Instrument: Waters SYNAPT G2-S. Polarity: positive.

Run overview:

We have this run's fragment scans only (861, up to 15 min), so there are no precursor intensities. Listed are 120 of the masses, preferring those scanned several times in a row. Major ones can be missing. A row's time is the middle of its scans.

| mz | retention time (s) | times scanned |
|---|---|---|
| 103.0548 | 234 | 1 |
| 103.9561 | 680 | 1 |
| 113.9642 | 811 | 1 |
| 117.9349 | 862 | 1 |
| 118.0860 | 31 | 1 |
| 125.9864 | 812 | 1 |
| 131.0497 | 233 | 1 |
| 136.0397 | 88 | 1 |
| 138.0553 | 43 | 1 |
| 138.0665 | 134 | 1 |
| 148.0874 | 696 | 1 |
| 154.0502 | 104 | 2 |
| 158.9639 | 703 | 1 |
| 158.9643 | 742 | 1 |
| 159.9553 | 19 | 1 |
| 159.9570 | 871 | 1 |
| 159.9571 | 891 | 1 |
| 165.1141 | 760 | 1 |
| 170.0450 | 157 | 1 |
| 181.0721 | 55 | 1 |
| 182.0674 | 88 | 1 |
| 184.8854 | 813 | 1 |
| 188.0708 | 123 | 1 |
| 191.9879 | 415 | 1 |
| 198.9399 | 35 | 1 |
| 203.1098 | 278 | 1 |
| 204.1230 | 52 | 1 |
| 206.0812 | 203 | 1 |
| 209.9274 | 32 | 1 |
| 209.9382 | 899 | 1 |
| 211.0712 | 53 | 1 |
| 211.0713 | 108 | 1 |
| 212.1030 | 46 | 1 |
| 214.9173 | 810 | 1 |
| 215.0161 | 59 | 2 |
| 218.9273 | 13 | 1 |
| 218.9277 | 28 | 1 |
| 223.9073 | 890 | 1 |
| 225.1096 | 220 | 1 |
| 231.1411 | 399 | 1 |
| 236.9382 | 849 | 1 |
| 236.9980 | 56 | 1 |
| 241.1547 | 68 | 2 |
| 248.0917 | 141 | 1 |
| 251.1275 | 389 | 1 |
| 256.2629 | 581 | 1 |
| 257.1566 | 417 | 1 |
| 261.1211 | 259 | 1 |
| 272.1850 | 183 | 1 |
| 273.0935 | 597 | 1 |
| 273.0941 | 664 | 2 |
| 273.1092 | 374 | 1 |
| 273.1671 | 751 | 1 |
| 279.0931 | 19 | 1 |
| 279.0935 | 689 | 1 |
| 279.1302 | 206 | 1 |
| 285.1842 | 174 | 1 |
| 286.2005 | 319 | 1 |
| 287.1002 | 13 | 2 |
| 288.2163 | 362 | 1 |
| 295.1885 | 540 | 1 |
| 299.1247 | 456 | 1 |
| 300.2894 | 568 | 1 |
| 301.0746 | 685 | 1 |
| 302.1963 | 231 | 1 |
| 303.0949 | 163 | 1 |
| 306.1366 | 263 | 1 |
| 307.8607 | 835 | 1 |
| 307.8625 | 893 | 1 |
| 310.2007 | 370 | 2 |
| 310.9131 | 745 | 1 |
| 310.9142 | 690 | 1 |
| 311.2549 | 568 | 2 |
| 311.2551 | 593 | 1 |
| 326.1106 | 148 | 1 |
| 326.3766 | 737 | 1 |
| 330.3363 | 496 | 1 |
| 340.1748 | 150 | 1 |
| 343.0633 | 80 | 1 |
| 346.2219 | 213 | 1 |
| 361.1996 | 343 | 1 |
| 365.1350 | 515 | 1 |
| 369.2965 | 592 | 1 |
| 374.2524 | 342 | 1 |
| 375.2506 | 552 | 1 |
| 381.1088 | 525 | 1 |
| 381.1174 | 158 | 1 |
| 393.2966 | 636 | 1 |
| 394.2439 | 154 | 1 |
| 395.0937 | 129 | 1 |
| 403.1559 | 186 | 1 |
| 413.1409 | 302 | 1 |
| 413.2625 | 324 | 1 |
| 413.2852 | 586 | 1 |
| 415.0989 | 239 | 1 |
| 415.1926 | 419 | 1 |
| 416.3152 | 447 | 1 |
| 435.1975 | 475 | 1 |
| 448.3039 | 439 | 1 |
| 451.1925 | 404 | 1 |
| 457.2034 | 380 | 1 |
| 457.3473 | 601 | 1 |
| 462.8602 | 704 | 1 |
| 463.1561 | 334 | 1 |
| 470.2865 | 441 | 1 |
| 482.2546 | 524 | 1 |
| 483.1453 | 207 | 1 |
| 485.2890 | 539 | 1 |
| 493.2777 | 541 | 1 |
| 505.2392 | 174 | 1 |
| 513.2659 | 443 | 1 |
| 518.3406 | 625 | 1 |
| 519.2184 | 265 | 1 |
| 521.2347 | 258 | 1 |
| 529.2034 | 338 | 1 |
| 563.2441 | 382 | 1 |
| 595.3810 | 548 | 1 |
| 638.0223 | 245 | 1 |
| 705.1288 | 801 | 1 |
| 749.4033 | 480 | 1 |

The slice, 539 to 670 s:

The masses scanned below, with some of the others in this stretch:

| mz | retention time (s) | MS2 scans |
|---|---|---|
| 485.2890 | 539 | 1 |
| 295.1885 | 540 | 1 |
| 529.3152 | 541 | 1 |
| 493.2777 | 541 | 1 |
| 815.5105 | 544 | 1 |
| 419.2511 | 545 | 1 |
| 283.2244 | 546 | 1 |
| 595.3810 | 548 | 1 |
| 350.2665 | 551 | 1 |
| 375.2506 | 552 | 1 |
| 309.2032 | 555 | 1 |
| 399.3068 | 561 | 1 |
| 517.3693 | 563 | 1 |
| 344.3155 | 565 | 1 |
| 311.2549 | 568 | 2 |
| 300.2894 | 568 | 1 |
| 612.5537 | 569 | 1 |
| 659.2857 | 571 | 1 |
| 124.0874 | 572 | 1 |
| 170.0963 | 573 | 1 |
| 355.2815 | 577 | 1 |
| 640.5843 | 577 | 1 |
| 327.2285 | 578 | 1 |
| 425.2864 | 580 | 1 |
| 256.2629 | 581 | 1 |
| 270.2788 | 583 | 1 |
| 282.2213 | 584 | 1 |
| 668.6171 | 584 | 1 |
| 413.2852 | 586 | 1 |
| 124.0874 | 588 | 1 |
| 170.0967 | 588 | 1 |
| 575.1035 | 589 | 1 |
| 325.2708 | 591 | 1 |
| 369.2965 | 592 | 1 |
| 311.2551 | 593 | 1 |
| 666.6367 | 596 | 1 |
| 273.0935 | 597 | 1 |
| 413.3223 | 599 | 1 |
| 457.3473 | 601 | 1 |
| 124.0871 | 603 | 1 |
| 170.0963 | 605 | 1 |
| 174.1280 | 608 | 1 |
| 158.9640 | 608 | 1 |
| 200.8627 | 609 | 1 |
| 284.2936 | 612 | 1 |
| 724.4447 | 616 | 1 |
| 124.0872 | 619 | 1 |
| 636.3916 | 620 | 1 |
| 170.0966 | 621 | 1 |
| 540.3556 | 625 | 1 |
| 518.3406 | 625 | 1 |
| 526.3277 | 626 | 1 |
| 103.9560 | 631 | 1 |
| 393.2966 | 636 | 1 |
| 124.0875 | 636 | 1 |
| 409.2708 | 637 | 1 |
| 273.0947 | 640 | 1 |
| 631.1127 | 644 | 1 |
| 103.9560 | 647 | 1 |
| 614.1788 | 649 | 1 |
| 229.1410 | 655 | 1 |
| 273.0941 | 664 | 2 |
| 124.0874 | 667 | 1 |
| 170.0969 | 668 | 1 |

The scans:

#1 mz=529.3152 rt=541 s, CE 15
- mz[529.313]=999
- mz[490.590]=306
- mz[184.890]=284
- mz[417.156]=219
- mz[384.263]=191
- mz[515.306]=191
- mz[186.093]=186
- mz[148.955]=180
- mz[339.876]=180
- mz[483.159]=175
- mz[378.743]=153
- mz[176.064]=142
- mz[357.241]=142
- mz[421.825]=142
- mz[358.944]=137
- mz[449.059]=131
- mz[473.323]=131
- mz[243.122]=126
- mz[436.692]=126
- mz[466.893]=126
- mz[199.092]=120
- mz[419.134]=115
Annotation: Best ion formula, uncertain: C29H46NaO7+. Another ion of the same compound would help confirm this. Some main peaks are unassigned, so the spectrum may be mixed. The spectrum may be mixed.

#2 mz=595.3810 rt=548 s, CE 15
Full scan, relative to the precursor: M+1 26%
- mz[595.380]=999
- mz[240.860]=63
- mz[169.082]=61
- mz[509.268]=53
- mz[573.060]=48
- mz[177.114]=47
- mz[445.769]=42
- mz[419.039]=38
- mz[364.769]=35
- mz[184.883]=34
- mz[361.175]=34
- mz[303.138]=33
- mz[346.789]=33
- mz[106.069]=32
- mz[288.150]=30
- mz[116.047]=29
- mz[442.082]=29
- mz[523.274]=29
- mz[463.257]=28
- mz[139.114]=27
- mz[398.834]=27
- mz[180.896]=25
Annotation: Best ion formula, uncertain: C31H56NaO9+. Another ion of the same compound would help confirm this.

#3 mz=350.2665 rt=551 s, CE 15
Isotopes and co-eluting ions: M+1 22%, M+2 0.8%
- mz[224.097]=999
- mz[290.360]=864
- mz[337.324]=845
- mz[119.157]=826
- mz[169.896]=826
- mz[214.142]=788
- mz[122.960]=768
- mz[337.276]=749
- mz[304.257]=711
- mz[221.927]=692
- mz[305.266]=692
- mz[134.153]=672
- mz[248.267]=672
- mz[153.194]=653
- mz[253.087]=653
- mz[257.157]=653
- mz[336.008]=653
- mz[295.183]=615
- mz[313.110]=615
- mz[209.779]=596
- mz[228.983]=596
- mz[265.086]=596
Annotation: Best ion formula, uncertain: C19H37NNaO3+. Another ion of the same compound would help confirm this. Some main peaks are unassigned, so the spectrum may be mixed.

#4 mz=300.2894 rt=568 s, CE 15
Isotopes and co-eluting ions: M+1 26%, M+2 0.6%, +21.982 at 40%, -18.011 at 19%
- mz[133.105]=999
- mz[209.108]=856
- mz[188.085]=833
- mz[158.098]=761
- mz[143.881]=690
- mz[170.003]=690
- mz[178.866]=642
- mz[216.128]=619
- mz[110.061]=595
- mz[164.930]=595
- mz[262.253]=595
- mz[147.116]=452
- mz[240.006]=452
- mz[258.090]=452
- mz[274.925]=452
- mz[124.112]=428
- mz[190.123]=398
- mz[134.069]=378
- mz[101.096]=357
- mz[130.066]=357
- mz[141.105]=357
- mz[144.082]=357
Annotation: Best ion formula, uncertain: C18H38NO2+. Some main peaks are unassigned, so the spectrum may be mixed.

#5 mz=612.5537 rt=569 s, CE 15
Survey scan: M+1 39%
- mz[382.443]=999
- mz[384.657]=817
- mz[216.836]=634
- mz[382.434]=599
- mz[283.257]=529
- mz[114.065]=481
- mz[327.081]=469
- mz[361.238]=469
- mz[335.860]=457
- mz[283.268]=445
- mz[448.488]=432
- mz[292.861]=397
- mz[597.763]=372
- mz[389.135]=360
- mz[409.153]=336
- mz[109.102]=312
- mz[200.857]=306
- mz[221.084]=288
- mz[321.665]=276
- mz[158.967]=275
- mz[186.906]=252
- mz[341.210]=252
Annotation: Low-mass fragments fit 114.065 C4H8N3O+, 109.102 C8H13+. Formula: undetermined. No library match.

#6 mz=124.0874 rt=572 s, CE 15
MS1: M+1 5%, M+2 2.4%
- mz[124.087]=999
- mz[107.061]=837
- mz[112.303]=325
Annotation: Composition C6H10N3+; not identified further. A better scan would help confirm this. Estimated probability 0.91.
Chance of each structure for C6H9N3 [M+H]+:
- benzene-1,3,5-triamine, Nc1cc(N)cc(N)c1 0.20
- benzene-1,2,4-triamine, Nc1ccc(N)c(N)c1 0.13
- 1,2,3,4-tetrahydrocyclopenta[c]pyrazol-4-amine, NC1C=CC2=C1CNN2 0.03
- something else 0.64
Fragment ions:
- 107.061 = C6H7N2+ (loss of NH3)
- 124.087 = C6H10N3+ precursor

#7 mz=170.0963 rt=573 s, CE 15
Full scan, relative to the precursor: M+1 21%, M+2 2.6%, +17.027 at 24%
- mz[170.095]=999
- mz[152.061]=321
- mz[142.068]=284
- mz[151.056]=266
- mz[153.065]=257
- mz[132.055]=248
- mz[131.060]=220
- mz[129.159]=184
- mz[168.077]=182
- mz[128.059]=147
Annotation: Composition C12H12N+; not identified further.

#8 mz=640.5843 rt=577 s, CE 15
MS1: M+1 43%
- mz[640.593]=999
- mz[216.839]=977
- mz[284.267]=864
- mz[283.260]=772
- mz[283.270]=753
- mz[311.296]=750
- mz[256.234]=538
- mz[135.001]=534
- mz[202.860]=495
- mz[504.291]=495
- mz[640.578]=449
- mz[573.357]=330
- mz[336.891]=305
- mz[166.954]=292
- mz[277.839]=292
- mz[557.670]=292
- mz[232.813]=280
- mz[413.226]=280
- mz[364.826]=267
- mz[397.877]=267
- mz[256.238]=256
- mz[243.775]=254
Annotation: Best ion formula, uncertain: C39H78NO5+. A better scan would help confirm this. Some main peaks are unassigned, so the spectrum may be mixed.

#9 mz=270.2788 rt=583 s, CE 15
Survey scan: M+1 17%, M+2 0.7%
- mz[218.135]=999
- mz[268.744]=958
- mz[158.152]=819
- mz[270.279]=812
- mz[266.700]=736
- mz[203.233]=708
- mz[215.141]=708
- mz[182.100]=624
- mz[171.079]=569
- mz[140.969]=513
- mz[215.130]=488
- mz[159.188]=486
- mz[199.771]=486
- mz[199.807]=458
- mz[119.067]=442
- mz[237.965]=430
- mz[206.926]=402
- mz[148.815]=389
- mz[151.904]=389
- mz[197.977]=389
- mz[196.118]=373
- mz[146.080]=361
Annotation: Composition C17H36NO+; not identified further. A better scan would help confirm this. Some main peaks are unassigned, so the spectrum may be mixed.

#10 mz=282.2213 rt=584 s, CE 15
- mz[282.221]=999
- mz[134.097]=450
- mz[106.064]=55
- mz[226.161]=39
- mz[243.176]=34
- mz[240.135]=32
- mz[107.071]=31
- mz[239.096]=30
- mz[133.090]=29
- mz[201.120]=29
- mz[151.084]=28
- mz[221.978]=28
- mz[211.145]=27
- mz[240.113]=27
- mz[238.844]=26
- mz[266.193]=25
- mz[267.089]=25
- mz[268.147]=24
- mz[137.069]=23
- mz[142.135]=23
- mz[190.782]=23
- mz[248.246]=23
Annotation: Likely DBDPA, CC(C)(C)c1ccc(Nc2ccc(C(C)(C)C)cc2)cc1 (C20H27N, [M+H]+). Estimated probability 0.81. The spectrum may be mixed.
Chance of each structure for C20H27N [M+H]+:
- DBDPA, CC(C)(C)c1ccc(Nc2ccc(C(C)(C)C)cc2)cc1 0.81
- something else 0.19
Fragment ions:
- 134.097 = C9H12N+ (loss of C11H16)
- 226.161 = C16H20N+ (piece *c1ccc(Nc2ccc(C(C)(C)C)cc2)cc1)
- 266.193 = C19H24N+ (loss of CH4)
- 282.221 = C20H28N+ precursor

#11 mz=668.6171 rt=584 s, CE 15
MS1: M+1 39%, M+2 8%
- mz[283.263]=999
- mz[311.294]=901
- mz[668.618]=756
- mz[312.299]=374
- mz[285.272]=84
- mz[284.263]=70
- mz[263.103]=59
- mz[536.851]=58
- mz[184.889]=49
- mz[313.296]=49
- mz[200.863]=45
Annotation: Best ion formula, uncertain: C41H82NO5+.
Fragment ions:
- 283.263 = C18H35O2+
- 311.294 = C20H39O2+
- 668.618 = C41H82NO5+ precursor

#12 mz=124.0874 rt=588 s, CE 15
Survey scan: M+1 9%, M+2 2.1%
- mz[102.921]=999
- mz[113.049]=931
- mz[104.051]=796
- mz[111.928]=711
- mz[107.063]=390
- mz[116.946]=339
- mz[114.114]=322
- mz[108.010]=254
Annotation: Composition C6H10N3+; not identified further. A better scan would help confirm this. Some main peaks are unassigned, so the spectrum may be mixed.

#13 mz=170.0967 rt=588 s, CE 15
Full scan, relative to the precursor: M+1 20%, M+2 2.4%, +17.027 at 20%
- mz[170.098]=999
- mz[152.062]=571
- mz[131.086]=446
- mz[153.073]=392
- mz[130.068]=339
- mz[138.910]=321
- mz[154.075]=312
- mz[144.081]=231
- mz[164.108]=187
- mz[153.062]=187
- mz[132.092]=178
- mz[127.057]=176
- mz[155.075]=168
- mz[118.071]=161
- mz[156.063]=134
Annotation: Composition C12H12N+; not identified further.

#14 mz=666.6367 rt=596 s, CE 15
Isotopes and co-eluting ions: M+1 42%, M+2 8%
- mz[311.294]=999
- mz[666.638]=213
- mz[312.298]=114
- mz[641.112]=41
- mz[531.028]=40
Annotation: Ranked ion formulas (unconfirmed): C42H84NO4+ 0.30. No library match.

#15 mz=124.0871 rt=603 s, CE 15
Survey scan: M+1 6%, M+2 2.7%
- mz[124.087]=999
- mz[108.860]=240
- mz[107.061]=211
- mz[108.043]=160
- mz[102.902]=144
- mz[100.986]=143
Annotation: Composition C6H10N3+; not identified further. A better scan would help confirm this.

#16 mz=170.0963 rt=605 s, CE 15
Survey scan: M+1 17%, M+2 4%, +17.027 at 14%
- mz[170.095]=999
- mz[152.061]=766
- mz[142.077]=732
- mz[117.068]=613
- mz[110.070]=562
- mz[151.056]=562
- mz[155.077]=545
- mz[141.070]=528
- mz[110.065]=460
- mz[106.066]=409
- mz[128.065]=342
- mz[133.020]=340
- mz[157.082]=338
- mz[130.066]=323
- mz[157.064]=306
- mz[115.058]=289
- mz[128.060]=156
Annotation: Low-mass fragments fit 141.070 C11H9+, 130.066 C9H8N+, 106.066 C7H8N+. Formula: undetermined. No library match.

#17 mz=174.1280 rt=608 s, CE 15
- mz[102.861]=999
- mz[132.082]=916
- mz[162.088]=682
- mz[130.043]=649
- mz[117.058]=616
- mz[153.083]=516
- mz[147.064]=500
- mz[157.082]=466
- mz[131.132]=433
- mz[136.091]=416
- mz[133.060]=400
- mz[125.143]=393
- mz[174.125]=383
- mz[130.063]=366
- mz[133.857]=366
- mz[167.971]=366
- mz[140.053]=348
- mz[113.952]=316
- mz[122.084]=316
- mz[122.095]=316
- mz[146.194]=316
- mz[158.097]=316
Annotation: Best ion formula, uncertain: C12H16N+. Some main peaks are unassigned, so the spectrum may be mixed. The spectrum may be mixed.

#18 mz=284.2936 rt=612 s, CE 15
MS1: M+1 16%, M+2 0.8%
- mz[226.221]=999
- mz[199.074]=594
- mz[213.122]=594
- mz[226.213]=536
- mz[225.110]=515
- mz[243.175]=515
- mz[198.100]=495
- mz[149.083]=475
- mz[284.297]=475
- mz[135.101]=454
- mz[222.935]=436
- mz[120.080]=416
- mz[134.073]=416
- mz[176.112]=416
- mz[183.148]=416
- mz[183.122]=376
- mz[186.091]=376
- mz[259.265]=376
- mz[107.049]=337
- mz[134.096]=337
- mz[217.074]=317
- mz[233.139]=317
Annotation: Best ion formula, uncertain: C18H38NO+. A better scan would help confirm this. Some main peaks are unassigned, so the spectrum may be mixed.

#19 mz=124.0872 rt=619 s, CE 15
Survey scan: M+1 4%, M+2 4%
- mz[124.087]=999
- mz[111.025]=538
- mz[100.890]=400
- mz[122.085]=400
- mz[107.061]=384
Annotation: Composition C6H10N3+; not identified further. A better scan would help confirm this.

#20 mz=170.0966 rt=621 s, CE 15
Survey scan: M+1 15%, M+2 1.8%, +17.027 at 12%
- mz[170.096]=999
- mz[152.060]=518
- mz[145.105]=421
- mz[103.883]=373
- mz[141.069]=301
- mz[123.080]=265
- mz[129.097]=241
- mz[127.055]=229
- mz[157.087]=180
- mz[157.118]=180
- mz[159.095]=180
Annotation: Best ion formula, uncertain: C12H12N+. A better scan would help confirm this. Some main peaks are unassigned, so the spectrum may be mixed.

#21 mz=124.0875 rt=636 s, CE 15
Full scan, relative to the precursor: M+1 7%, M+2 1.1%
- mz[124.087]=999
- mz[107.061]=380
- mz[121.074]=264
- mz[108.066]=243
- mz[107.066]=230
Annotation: Best ion formula, uncertain: C6H10N3+.

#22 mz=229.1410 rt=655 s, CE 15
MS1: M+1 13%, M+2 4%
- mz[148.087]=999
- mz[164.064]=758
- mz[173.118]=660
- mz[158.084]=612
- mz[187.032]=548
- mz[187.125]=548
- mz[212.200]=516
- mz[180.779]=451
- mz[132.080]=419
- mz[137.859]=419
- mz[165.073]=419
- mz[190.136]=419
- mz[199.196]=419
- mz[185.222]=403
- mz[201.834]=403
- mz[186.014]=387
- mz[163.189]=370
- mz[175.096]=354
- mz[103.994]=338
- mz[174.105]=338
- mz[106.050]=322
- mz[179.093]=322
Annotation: Formula: undetermined. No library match.

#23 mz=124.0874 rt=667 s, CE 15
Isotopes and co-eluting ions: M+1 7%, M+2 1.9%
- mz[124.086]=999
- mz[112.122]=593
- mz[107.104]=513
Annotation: Composition C6H10N3+; not identified further. A better scan would help confirm this.

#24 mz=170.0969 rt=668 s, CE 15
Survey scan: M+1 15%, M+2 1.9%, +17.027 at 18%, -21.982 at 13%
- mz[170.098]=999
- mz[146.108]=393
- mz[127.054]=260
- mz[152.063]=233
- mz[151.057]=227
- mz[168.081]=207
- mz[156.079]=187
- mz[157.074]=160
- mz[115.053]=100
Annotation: Composition C12H12N+; not identified further.

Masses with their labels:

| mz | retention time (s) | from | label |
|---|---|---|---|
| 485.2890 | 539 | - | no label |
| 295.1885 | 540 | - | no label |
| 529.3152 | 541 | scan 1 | tentatively C29H46NaO7+ (the spectrum may be mixed) |
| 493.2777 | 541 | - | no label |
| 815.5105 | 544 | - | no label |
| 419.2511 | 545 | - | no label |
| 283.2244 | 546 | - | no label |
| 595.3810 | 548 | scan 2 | tentatively C31H56NaO9+ |
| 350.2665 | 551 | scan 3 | tentatively C19H37NNaO3+ (the spectrum may be mixed) |
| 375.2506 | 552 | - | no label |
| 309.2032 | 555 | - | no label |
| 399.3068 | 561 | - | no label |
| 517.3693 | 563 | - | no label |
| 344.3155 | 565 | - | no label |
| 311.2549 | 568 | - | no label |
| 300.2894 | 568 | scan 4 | tentatively C18H38NO2+ (the spectrum may be mixed) |
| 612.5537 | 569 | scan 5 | no label |
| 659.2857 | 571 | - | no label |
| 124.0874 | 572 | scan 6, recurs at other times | probably C6H10N3+ (perhaps background, or a peak's tail) |
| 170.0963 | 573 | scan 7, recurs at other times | probably C12H12N+ (perhaps background, or a peak's tail) |
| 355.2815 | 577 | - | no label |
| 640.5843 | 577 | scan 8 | tentatively C39H78NO5+ (the spectrum may be mixed) |
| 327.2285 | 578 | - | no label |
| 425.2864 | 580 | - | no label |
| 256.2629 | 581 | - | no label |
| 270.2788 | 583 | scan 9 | probably C17H36NO+ (the spectrum may be mixed) |
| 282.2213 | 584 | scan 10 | likely DBDPA, C20H27N [M+H]+ (the spectrum may be mixed), usually a lab contaminant |
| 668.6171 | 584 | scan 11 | tentatively C41H82NO5+ |
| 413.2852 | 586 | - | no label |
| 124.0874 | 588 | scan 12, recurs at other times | probably C6H10N3+ (the spectrum may be mixed) (perhaps background, or a peak's tail) |
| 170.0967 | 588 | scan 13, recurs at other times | probably C12H12N+ (perhaps background, or a peak's tail) |
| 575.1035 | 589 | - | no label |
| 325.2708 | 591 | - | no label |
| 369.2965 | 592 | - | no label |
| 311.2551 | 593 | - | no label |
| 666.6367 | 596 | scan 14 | no label |
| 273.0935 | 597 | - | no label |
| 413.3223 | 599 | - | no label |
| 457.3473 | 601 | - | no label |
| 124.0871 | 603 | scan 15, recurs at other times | probably C6H10N3+ (perhaps background, or a peak's tail) |
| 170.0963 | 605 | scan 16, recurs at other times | no label (perhaps background, or a peak's tail) |
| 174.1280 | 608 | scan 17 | tentatively C12H16N+ (the spectrum may be mixed) |
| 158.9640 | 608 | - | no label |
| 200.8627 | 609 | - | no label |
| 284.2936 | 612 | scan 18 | tentatively C18H38NO+ (the spectrum may be mixed) |
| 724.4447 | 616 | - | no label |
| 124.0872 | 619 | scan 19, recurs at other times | probably C6H10N3+ (perhaps background, or a peak's tail) |
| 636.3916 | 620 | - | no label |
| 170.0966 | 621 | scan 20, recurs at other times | tentatively C12H12N+ (the spectrum may be mixed) (perhaps background, or a peak's tail) |
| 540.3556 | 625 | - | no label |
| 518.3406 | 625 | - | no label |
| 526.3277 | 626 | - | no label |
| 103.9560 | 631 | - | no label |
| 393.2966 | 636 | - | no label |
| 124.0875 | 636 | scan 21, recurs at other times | tentatively C6H10N3+ (perhaps background, or a peak's tail) |
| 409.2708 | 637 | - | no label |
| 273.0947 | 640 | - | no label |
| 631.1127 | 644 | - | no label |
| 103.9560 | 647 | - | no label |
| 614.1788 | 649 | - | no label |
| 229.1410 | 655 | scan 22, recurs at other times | no label (perhaps background, or a peak's tail) |
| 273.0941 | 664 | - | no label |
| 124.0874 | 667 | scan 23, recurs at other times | probably C6H10N3+ (perhaps background, or a peak's tail) |
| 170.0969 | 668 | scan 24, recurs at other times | probably C12H12N+ (perhaps background, or a peak's tail) |